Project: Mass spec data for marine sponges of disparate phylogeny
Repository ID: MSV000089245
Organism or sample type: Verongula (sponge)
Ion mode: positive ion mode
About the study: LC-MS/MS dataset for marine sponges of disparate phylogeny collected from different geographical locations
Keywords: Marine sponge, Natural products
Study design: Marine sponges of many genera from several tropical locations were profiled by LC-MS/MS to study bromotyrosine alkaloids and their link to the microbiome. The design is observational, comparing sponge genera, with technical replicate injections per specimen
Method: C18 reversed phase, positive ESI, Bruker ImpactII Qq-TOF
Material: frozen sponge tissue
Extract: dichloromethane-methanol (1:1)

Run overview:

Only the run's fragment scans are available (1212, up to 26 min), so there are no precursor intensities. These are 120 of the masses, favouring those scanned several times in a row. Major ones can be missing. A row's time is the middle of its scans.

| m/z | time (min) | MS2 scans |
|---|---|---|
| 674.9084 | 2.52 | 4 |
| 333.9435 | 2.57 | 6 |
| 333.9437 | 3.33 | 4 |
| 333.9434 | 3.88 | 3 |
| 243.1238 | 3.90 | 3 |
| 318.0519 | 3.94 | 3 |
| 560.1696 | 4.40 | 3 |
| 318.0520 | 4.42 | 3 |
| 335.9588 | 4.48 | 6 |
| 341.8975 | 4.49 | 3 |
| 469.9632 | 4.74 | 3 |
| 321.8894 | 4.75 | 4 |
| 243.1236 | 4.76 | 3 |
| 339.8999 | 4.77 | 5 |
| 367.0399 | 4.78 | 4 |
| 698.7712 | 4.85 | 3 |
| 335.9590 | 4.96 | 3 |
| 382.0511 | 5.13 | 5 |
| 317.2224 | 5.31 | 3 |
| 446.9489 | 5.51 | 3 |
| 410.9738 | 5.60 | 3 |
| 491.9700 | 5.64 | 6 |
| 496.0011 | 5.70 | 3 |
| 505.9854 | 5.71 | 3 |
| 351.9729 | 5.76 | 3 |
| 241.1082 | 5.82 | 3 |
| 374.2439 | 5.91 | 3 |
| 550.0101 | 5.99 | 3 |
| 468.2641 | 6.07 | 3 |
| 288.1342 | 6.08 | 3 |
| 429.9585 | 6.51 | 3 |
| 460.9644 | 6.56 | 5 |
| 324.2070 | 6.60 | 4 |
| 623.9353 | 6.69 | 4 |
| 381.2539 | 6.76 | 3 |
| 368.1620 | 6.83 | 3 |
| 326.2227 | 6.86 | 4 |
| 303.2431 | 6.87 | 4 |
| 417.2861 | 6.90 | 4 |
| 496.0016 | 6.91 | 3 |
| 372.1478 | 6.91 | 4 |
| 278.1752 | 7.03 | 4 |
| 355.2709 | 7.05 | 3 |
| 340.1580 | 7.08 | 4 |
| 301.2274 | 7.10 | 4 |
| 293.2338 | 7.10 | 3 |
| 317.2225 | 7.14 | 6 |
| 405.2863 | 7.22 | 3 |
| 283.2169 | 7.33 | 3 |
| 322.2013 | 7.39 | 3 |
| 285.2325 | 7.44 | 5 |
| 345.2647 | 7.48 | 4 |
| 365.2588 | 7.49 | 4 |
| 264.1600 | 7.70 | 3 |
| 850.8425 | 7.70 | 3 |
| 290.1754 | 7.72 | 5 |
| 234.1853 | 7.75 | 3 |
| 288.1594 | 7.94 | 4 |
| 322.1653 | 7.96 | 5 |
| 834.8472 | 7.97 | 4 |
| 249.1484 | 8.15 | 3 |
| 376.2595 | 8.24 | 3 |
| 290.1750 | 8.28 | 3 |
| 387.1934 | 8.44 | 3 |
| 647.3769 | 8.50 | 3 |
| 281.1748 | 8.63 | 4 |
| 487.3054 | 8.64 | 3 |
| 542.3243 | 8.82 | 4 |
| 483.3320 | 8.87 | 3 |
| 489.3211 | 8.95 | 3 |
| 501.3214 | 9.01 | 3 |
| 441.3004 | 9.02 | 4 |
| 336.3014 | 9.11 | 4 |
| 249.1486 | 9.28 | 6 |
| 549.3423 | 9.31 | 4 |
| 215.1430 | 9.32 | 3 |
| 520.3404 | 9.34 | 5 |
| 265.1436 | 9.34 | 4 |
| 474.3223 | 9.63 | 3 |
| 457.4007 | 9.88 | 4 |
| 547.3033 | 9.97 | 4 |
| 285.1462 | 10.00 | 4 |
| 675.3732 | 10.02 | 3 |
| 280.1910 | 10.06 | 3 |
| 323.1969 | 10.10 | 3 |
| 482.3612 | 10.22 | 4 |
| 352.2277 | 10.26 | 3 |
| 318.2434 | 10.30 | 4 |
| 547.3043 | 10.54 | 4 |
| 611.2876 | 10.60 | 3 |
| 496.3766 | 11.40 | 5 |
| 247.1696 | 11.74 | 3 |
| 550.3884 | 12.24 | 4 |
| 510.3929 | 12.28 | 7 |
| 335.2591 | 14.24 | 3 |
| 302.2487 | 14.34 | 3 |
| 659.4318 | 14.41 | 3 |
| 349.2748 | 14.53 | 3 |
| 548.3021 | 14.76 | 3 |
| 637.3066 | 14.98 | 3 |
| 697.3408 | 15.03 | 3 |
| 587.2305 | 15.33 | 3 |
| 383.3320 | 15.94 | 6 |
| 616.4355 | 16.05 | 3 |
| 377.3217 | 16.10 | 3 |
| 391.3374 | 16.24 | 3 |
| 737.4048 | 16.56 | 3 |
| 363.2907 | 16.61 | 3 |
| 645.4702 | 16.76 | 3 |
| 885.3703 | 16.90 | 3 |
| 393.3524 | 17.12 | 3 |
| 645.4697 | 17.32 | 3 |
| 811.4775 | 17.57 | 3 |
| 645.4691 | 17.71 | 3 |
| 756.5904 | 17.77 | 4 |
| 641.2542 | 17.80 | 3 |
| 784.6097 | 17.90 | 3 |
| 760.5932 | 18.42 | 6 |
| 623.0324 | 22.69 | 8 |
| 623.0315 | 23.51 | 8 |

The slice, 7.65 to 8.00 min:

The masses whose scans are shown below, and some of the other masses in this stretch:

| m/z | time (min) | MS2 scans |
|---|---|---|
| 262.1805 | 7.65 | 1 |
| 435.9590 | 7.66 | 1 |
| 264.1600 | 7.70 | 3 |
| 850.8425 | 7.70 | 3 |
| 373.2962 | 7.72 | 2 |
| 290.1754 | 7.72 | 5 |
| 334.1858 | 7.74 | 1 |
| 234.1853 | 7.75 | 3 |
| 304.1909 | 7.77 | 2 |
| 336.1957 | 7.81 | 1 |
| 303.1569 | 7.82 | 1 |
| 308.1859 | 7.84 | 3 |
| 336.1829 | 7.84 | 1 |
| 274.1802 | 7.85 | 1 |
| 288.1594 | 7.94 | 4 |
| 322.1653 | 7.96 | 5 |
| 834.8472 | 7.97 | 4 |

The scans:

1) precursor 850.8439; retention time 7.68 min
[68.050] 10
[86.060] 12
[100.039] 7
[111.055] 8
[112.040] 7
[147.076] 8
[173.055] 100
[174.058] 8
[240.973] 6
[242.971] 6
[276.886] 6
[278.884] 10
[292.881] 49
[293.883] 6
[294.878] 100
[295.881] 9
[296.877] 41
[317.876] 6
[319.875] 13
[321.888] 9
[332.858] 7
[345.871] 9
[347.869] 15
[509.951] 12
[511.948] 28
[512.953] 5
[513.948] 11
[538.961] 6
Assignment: Small ions: 173.055 C6H9N2O4+, 147.076 C5H11N2O3+, 112.040 C5H6NO2+, 111.055 C5H7N2O+, 100.039 C4H6NO2+, 86.060 C4H8NO+, 68.050 C4H6N+.

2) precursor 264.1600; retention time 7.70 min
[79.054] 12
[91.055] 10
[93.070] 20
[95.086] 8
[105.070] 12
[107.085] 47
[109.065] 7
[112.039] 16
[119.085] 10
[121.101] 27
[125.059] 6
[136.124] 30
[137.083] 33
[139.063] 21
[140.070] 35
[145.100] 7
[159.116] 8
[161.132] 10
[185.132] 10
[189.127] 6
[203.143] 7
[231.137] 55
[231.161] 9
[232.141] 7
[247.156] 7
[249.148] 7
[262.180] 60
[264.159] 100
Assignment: Composition C15H22NO3+; not identified further.
Annotated peaks:
79.054 C6H7+ (C9H15NO3 lost)
91.055 C7H7+ (C8H15NO3 lost)
93.070 C7H9+ (C8H13NO3 lost)
95.086 C7H11+ (C8H11NO3 lost)
105.070 C8H9+ (C7H13NO3 lost)
107.085 C8H11+ (C7H11NO3 lost)
109.065 C7H9O+ (C8H13NO2 lost)
112.039 C5H6NO2+ (C10H16O lost)
119.085 C9H11+ (C6H11NO3 lost)
121.101 C9H13+ (C6H9NO3 lost)
125.059 C7H9O2+ (C8H13NO lost)
137.083 C8H11NO+•
139.063 C7H9NO2+•
140.070 C7H10NO2+ (C8H12O lost)
185.132 C14H17+ (CH5NO3 lost)
189.127 C13H17O+ (C2H5NO2 lost)
203.143 C14H19O+ (CH3NO2 lost)
264.159 precursor

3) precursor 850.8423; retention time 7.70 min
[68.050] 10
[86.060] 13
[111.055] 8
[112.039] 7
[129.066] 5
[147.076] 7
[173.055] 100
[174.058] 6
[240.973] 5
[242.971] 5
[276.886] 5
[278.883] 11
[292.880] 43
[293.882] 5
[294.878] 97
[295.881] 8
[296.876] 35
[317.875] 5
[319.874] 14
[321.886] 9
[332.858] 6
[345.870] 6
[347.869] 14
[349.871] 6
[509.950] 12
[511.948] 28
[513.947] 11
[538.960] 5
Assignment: Small ions: 147.076 C5H11N2O3+, 129.066 C5H9N2O2+, 112.039 C5H6NO2+, 111.055 C5H7N2O+, 86.060 C4H8NO+, 68.050 C4H6N+.

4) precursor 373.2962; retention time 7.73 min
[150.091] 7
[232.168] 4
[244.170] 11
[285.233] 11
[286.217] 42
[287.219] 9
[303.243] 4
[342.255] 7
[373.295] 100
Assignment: Ranked ion formulas (unconfirmed): C22H37N4O+ 0.57. If right, neutral C22H36N4O, [M+H]+. Assuming C22H37N4O+: fragment formulas: 342.255 C21H32N3O+, 303.243 C19H31N2O+, 286.217 C19H28NO+, 285.233 C19H29N2+, 244.170 C16H22NO+, 150.091 C9H12NO+. Neutral losses: CH5N to 342.255.

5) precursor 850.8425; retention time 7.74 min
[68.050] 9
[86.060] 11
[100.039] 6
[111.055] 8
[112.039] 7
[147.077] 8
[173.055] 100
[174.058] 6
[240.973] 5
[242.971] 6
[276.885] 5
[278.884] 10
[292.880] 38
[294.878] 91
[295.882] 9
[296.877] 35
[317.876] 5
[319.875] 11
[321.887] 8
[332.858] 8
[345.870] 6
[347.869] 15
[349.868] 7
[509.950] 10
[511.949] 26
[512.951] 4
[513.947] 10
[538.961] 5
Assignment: Small ions: 147.077 C5H11N2O3+, 112.039 C5H6NO2+, 111.055 C5H7N2O+, 100.039 C4H6NO2+, 86.060 C4H8NO+, 68.050 C4H6N+.

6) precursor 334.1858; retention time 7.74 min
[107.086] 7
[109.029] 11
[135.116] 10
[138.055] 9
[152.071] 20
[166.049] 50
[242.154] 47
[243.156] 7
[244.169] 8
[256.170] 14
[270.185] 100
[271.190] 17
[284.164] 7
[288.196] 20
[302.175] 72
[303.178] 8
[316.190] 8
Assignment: Small ions: 109.029 C6H5O2+, 107.086 C8H11+.

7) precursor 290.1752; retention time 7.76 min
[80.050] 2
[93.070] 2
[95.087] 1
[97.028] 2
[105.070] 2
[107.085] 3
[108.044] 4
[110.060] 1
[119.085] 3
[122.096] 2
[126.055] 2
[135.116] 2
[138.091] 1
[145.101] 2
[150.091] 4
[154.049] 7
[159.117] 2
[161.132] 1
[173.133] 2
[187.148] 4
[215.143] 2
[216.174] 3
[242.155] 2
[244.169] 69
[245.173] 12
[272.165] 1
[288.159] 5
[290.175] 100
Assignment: Composition C17H24NO3+; not identified further.
Annotated peaks:
107.085 C8H11+ (C9H13NO3 lost)
108.044 C6H6NO+ (C11H18O2 lost)
150.091 C9H12NO+ (C8H12O2 lost)
154.049 C7H8NO3+ (C10H16 lost)
187.148 C14H19+ (C3H5NO3 lost)
244.169 C16H22NO+ (CH2O2 lost)
290.175 precursor

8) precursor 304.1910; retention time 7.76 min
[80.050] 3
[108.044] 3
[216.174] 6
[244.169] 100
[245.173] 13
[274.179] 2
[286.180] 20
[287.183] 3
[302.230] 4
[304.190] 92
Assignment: Composition C18H26NO3+; not identified further.
Annotated peaks:
216.174 C15H22N+ (C3H4O3 lost)
244.169 C16H22NO+ (C2H4O2 lost)
286.180 C18H24NO2+ (H2O lost)
304.190 precursor

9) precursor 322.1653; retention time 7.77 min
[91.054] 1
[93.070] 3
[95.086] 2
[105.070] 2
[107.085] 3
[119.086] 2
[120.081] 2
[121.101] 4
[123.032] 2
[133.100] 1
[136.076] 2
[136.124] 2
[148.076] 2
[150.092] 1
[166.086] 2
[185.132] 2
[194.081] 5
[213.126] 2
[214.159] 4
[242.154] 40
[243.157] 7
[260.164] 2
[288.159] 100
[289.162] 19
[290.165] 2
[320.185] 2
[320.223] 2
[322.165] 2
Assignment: Tentative composition C17H24NO5+.

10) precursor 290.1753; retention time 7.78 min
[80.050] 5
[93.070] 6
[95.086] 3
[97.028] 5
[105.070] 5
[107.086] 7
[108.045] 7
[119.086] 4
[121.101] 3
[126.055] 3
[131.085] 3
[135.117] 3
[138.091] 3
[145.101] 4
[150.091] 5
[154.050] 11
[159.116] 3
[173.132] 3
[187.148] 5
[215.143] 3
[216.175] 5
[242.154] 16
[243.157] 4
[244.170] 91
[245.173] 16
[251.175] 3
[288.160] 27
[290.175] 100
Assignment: Composition C17H24NO3+; not identified further.
Annotated peaks:
80.050 C5H6N+
93.070 C7H9+ (C10H15NO3 lost)
97.028 C5H5O2+ (C12H19NO lost)
105.070 C8H9+ (C9H15NO3 lost)
107.086 C8H11+ (C9H13NO3 lost)
108.045 C6H6NO+ (C11H18O2 lost)
145.101 C11H13+ (C6H11NO3 lost)
150.091 C9H12NO+ (C8H12O2 lost)
154.050 C7H8NO3+ (C10H16 lost)
187.148 C14H19+ (C3H5NO3 lost)
216.175 C15H22N+ (C2H2O3 lost)
242.154 C16H20NO+ (CH4O2 lost)
244.170 C16H22NO+ (CH2O2 lost)
290.175 precursor

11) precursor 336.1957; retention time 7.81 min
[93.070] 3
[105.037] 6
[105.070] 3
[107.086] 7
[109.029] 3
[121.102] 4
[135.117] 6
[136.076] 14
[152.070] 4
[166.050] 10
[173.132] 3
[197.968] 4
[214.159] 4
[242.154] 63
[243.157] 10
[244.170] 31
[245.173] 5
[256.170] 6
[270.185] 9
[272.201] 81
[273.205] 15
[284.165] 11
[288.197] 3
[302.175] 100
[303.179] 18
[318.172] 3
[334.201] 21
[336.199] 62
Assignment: Likely calcium adduct ion: CaC14H31N3O2Na+.

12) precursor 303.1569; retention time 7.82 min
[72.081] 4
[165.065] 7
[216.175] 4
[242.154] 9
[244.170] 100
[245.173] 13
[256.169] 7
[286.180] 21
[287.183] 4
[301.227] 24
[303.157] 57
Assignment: Tentative composition C16H24NaO4+. Another ion of the same compound would help confirm this. Much of the strong signal is not assigned to this ion.

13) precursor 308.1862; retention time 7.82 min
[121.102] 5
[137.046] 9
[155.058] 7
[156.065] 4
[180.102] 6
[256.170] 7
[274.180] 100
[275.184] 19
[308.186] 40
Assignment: Tentative composition C17H26NO4+.

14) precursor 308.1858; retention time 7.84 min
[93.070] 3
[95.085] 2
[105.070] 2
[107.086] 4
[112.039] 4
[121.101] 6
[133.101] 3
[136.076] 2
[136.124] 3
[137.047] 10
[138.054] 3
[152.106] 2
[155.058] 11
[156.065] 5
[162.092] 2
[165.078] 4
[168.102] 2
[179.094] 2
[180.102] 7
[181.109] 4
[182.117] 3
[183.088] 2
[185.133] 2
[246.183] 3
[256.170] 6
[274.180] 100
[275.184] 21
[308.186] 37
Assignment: Tentative composition C17H26NO4+.

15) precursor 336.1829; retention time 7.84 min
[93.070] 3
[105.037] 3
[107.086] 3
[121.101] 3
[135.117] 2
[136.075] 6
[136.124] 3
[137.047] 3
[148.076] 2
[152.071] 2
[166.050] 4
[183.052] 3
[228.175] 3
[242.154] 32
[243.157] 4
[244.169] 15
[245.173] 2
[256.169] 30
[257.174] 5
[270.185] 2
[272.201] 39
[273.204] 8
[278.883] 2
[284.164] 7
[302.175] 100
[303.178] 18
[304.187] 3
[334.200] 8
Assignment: Ranked ion formulas (unconfirmed): C18H26NO5+ 0.29.

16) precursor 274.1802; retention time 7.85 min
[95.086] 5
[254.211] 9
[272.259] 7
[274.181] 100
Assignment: Tentative composition C17H24NO2+.

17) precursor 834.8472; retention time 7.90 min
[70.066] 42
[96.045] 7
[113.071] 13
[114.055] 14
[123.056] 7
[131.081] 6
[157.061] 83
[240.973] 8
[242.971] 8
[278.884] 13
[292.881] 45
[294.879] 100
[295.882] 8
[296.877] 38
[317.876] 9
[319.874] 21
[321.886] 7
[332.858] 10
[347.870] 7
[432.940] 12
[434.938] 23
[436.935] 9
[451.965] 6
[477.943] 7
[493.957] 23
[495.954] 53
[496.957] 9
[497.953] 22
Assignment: Small ions: 157.061 C6H9N2O3+, 131.081 C5H11N2O2+, 123.056 C6H7N2O+, 114.055 C5H8NO2+, 113.071 C5H9N2O+, 96.045 C5H6NO+, 70.066 C4H8N+. Often a marker: 70.066 (proline immonium); isomers are possible.

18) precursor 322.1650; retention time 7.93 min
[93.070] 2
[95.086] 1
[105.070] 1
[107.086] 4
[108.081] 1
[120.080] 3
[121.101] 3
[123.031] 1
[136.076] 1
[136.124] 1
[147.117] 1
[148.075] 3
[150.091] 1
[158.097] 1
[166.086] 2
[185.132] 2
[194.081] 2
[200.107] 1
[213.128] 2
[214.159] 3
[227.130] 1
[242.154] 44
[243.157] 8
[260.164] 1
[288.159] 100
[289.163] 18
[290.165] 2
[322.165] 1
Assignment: Tentative composition C17H24NO5+.

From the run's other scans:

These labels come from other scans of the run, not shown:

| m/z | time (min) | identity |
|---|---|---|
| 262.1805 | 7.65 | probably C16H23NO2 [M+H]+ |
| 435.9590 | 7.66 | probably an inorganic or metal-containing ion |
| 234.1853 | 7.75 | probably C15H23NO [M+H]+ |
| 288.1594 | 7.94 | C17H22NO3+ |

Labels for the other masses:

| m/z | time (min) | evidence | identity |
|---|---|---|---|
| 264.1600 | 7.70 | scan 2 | C15H22NO3+ |
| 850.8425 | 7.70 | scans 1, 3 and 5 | unlabelled |
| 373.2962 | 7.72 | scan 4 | unlabelled |
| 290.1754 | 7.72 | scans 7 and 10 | C17H24NO3+ |
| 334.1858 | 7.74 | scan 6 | unlabelled |
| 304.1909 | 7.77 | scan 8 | C18H26NO3+ |
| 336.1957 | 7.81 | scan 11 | probably a calcium adduct ion |
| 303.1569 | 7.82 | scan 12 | tentatively C16H24NaO4+ (the spectrum may be mixed) |
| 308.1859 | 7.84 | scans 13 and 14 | tentatively C17H26NO4+ |
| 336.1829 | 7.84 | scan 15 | unlabelled |
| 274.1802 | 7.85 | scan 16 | tentatively C17H24NO2+ |
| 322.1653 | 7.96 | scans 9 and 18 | tentatively C17H24NO5+ |
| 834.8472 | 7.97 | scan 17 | unlabelled |